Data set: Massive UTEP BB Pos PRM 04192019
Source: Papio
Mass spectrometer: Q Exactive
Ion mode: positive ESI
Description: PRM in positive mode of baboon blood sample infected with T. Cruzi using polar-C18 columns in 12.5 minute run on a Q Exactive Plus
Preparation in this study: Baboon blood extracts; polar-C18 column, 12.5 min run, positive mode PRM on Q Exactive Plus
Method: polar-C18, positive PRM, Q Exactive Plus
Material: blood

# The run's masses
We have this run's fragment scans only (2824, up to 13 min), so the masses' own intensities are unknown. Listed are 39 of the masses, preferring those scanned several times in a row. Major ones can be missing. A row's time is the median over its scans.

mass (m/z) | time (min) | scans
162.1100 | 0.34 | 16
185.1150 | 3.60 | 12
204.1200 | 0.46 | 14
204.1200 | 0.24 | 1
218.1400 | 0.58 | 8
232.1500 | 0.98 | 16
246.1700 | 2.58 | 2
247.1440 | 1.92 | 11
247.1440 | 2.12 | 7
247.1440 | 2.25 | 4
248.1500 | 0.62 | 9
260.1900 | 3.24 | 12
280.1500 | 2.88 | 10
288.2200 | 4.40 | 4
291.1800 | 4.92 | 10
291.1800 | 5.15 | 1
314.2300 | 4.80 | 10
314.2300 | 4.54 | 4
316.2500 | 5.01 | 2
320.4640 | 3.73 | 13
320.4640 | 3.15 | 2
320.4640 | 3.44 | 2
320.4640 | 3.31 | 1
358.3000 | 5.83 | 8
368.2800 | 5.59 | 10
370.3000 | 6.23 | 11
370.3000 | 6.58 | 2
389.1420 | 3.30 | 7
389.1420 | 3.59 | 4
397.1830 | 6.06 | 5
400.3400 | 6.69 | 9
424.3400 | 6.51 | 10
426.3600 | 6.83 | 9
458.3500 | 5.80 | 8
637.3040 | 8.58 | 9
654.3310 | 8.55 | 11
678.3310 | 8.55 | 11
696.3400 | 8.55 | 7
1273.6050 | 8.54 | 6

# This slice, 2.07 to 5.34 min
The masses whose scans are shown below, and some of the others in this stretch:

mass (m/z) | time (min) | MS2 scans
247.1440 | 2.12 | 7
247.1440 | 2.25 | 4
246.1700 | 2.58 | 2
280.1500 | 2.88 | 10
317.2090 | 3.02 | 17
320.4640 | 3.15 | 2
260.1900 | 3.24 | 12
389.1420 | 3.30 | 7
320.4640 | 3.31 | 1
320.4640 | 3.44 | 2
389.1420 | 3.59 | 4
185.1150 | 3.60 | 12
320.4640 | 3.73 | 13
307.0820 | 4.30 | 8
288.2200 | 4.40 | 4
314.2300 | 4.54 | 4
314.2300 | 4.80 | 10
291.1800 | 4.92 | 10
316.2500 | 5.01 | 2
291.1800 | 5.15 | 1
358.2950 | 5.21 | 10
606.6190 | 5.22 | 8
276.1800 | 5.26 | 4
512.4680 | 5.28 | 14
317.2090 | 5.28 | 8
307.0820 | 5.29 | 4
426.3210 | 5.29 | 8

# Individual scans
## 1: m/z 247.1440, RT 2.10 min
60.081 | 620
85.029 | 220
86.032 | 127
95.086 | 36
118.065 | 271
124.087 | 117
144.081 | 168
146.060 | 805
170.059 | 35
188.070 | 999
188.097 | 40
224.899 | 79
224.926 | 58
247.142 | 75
Formula C14H18N2O2, ion [M+H]+. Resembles Hypaphorine (C[N+](C)(C)C(Cc1c[nH]c2ccccc12)C(=O)[O-]) but not peak for peak; possibly an isomer. (Organic acids and derivatives > Carboxylic acids and derivatives).
Peak assignments: 60.081: C3H10N+ | 118.065: C8H8N+ | 144.081: C10H10N+ | 146.060: C9H8NO+ | 170.059: C11H8NO+ | 188.070: C11H10NO2+ (C3H9N lost) | 247.142: precursor

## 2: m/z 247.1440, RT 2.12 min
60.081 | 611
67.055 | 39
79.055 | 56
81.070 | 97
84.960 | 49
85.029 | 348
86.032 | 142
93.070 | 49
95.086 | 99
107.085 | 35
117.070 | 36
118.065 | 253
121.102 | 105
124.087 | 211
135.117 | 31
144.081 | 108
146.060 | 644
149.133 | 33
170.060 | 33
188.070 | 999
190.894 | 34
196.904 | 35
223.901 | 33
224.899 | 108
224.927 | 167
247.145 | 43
Formula C14H18N2O2, ion [M+H]+. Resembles Hypaphorine (C[N+](C)(C)C(Cc1c[nH]c2ccccc12)C(=O)[O-]) but not peak for peak; possibly an isomer. Belongs to Organic acids and derivatives > Carboxylic acids and derivatives.
Peak assignments: 60.081: C3H10N+ | 118.065: C8H8N+ | 144.081: C10H10N+ | 146.060: C9H8NO+ | 188.070: C11H10NO2+ (C3H9N lost) | 247.145: precursor

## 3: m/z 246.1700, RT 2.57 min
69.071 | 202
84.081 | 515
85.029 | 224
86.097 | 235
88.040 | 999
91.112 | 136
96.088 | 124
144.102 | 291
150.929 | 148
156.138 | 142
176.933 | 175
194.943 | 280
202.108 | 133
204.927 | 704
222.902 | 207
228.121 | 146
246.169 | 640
The ion is C12H24NO4+.
Peak assignments: 69.071: C5H9+ | 84.081: C5H10N+ | 85.029: C4H5O2+ | 86.097: C5H12N+ | 88.040: C3H6NO2+ | 144.102: C7H14NO2+ | 156.138: C9H18NO+ (C3H6O3 lost) | 202.108: C9H16NO4+ (C3H8 lost) | 246.169: precursor

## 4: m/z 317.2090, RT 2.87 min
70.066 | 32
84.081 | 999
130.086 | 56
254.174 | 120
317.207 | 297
Ion C15H29N2O5+, likely [M+H]+ of C15H28N2O5; structure open. Class: Carboxylic acids and derivatives.
Structure candidates for C15H28N2O5 [M+H]+, most likely first: 9-[[(5S)-5-amino-5-carboxypentyl]amino]-9-oxononanoic acid, NC(CCCCNC(=O)CCCCCCCC(=O)O)C(=O)O: 0.34 | 9-[[(1S)-5-amino-1-carboxypentyl]amino]-9-oxononanoic acid, NCCCCC(NC(=O)CCCCCCCC(=O)O)C(=O)O (in silico): 0.13 | something else: 0.53
Peak assignments: 84.081: C5H10N+ | 130.086: C6H12NO2+ | 254.174: C14H24NO3+ (CH5NO2 lost) | 317.207: precursor

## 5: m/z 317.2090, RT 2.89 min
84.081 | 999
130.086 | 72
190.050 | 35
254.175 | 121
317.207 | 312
Ion C15H29N2O5+, likely [M+H]+ of C15H28N2O5; structure open. Class: Carboxylic acids and derivatives.
Structure candidates for C15H28N2O5 [M+H]+, most likely first: 9-[[(5S)-5-amino-5-carboxypentyl]amino]-9-oxononanoic acid, NC(CCCCNC(=O)CCCCCCCC(=O)O)C(=O)O: 0.34 | 9-[[(1S)-5-amino-1-carboxypentyl]amino]-9-oxononanoic acid, NCCCCC(NC(=O)CCCCCCCC(=O)O)C(=O)O (in silico): 0.13 | something else: 0.53
Peak assignments: 84.081: C5H10N+ | 130.086: C6H12NO2+ | 254.175: C14H24NO3+ (CH5NO2 lost) | 317.207: precursor

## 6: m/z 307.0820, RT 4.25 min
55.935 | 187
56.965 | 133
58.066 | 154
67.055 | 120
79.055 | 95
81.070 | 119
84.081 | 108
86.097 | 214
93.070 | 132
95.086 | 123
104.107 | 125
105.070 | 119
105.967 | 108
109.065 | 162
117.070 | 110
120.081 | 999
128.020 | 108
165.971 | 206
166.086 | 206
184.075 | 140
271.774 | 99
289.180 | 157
Fragments with one fitting formula: 117.070 C9H9+, 104.107 C5H14NO+, 95.086 C7H11+, 93.070 C7H9+, 86.097 C5H12N+, 84.081 C5H10N+, 81.070 C6H9+, 79.055 C6H7+, 67.055 C5H7+, 58.066 C3H8N+. No confident formula. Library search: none.

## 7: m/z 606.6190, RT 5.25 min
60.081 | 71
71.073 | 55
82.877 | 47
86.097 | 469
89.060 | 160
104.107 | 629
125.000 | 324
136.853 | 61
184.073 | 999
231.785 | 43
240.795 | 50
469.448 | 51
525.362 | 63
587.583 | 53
Fragments with one fitting formula: 104.107 C5H14NO+, 89.060 C4H9O2+, 86.097 C5H12N+, 60.081 C3H10N+. No confident formula. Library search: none.

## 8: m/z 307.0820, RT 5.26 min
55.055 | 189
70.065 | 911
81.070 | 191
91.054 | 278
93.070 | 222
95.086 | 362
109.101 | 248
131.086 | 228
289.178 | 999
Ion formula probably C16H11N4O3+. The call may need more than this one scan.

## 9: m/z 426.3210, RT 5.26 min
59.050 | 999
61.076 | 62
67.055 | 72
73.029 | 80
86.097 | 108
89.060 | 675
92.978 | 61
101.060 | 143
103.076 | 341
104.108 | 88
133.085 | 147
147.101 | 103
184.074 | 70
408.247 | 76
Ion formula probably C24H44NO5+.
Peak assignments: 59.050: C3H7O+ | 67.055: C5H7+ | 73.029: C3H5O2+ | 86.097: C5H12N+ | 101.060: C5H9O2+ | 103.076: C5H11O2+ | 104.108: C5H14NO+ | 147.101: C7H15O3+

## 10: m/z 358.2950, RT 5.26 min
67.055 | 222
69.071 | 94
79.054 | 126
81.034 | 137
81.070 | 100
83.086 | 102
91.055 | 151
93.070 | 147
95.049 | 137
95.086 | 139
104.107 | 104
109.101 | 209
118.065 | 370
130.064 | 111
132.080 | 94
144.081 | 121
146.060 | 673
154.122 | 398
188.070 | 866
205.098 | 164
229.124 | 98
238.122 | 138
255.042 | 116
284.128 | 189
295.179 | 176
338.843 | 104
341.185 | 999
The ion is C20H40NO4+. This scan alone may not settle the call.

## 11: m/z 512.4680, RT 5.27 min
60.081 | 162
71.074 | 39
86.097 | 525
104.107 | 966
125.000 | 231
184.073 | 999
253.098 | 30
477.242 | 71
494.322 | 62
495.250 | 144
Fragments with one fitting formula: 104.107 C5H14NO+, 86.097 C5H12N+, 60.081 C3H10N+. No confident formula. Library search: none.

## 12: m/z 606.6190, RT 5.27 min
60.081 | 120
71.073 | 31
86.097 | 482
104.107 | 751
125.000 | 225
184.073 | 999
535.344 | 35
Fragments with one fitting formula: 104.107 C5H14NO+, 86.097 C5H12N+, 60.081 C3H10N+. No confident formula. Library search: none.

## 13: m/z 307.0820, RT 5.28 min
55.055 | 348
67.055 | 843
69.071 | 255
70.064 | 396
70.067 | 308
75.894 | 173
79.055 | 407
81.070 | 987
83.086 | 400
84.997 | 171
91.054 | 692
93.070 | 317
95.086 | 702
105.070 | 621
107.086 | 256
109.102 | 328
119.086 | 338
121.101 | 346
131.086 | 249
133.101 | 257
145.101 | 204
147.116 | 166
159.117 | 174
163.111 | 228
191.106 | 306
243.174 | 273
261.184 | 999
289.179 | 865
Fragments with one fitting formula: 131.086 C10H11+, 119.086 C9H11+, 109.102 C8H13+, 107.086 C8H11+, 105.070 C8H9+, 95.086 C7H11+, 93.070 C7H9+, 91.054 C7H7+, 83.086 C6H11+, 81.070 C6H9+, 79.055 C6H7+, 69.071 C5H9+, 67.055 C5H7+, 55.055 C4H7+. No confident formula. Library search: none.

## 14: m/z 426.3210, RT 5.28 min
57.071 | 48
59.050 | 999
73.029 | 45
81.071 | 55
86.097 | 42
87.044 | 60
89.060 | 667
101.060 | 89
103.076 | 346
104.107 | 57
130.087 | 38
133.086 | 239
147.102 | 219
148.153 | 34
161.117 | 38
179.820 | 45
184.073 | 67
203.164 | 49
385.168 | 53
Ion formula probably C24H44NO5+.
Peak assignments: 57.071: C4H9+ | 59.050: C3H7O+ | 73.029: C3H5O2+ | 81.071: C6H9+ | 86.097: C5H12N+ | 87.044: C4H7O2+ | 101.060: C5H9O2+ | 103.076: C5H11O2+ | 104.107: C5H14NO+ | 147.102: C7H15O3+ | 203.164: C11H23O3+

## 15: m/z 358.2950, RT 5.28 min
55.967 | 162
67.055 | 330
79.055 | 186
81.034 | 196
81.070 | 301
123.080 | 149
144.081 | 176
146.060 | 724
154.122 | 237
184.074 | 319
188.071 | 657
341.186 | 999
Fragments with one fitting formula: 144.081 C10H10N+, 81.070 C6H9+, 79.055 C6H7+, 67.055 C5H7+. No confident formula. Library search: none.

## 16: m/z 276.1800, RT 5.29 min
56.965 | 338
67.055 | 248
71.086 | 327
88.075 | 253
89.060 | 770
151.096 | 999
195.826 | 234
Ion formula probably C13H26NO5+. This scan alone may not settle the call.
Peak assignments: 67.055: C5H7+ | 71.086: C5H11+ | 89.060: C4H9O2+ | 151.096: C6H15O4+

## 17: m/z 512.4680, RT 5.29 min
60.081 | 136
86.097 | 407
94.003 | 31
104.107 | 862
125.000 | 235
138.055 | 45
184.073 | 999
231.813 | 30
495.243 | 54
Fragments with one fitting formula: 104.107 C5H14NO+, 86.097 C5H12N+, 60.081 C3H10N+. No confident formula. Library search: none.

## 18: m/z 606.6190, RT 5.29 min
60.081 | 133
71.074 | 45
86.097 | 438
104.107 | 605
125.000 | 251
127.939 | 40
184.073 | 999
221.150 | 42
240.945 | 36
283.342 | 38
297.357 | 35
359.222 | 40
Fragments with one fitting formula: 104.107 C5H14NO+, 86.097 C5H12N+, 60.081 C3H10N+. No confident formula. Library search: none.

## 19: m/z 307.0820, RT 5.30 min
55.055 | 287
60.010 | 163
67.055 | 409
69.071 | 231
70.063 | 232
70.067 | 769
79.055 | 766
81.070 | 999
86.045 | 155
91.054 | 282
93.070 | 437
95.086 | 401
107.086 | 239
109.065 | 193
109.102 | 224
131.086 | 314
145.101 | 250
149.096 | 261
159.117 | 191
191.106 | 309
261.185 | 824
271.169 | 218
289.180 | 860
Fragments with one fitting formula: 159.117 C12H15+, 131.086 C10H11+, 109.102 C8H13+, 107.086 C8H11+, 95.086 C7H11+, 93.070 C7H9+, 91.054 C7H7+, 81.070 C6H9+, 79.055 C6H7+, 69.071 C5H9+, 67.055 C5H7+, 55.055 C4H7+. No confident formula. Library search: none.

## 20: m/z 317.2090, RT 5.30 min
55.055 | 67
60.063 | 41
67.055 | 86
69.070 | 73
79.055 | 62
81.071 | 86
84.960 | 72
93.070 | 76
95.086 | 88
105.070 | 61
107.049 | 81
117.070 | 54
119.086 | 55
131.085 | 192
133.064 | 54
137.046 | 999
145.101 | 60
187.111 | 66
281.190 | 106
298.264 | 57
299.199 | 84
Ion formula probably C20H29O3+. This scan alone may not settle the call. Some main peaks are unassigned, so the spectrum may be mixed.

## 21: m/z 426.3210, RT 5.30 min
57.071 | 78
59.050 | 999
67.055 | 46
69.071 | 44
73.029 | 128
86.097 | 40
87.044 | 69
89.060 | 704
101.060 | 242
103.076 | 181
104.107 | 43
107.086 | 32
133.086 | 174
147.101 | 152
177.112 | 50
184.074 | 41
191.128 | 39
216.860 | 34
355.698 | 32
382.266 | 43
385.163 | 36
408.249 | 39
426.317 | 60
Ion formula probably C24H44NO5+.
Peak assignments: 57.071: C4H9+ | 59.050: C3H7O+ | 67.055: C5H7+ | 69.071: C5H9+ | 73.029: C3H5O2+ | 86.097: C5H12N+ | 87.044: C4H7O2+ | 101.060: C5H9O2+ | 103.076: C5H11O2+ | 104.107: C5H14NO+ | 147.101: C7H15O3+

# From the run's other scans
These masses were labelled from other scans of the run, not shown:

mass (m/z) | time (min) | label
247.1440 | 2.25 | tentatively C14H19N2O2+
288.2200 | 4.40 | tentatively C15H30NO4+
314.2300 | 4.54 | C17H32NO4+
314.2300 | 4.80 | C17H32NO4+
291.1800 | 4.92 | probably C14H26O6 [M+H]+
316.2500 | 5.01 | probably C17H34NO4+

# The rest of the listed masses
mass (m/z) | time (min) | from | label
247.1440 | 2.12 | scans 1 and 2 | tentatively Hypaphorine or an isomer, C14H18N2O2 [M+H]+
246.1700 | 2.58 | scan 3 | C12H24NO4+
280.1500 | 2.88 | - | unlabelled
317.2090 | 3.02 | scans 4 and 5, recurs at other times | probably C15H28N2O5 [M+H]+ (perhaps background, or a peak's tail)
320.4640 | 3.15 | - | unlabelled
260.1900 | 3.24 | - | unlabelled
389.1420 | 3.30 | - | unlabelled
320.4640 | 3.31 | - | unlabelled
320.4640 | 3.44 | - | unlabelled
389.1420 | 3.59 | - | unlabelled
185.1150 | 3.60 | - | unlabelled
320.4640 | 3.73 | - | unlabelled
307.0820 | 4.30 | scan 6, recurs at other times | unlabelled (perhaps background, or a peak's tail)
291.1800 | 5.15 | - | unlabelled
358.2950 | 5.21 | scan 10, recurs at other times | probably C20H40NO4+ (perhaps background, or a peak's tail)
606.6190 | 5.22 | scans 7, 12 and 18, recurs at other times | unlabelled (perhaps background, or a peak's tail)
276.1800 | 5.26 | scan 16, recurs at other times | tentatively C13H26NO5+ (perhaps background, or a peak's tail)
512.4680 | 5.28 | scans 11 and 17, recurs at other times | unlabelled (perhaps background, or a peak's tail)
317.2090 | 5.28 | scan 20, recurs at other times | tentatively C20H29O3+ (the spectrum may be mixed) (perhaps background, or a peak's tail)
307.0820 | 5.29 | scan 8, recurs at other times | tentatively C16H11N4O3+ (perhaps background, or a peak's tail)
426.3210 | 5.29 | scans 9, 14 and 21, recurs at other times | tentatively C24H44NO5+ (perhaps background, or a peak's tail)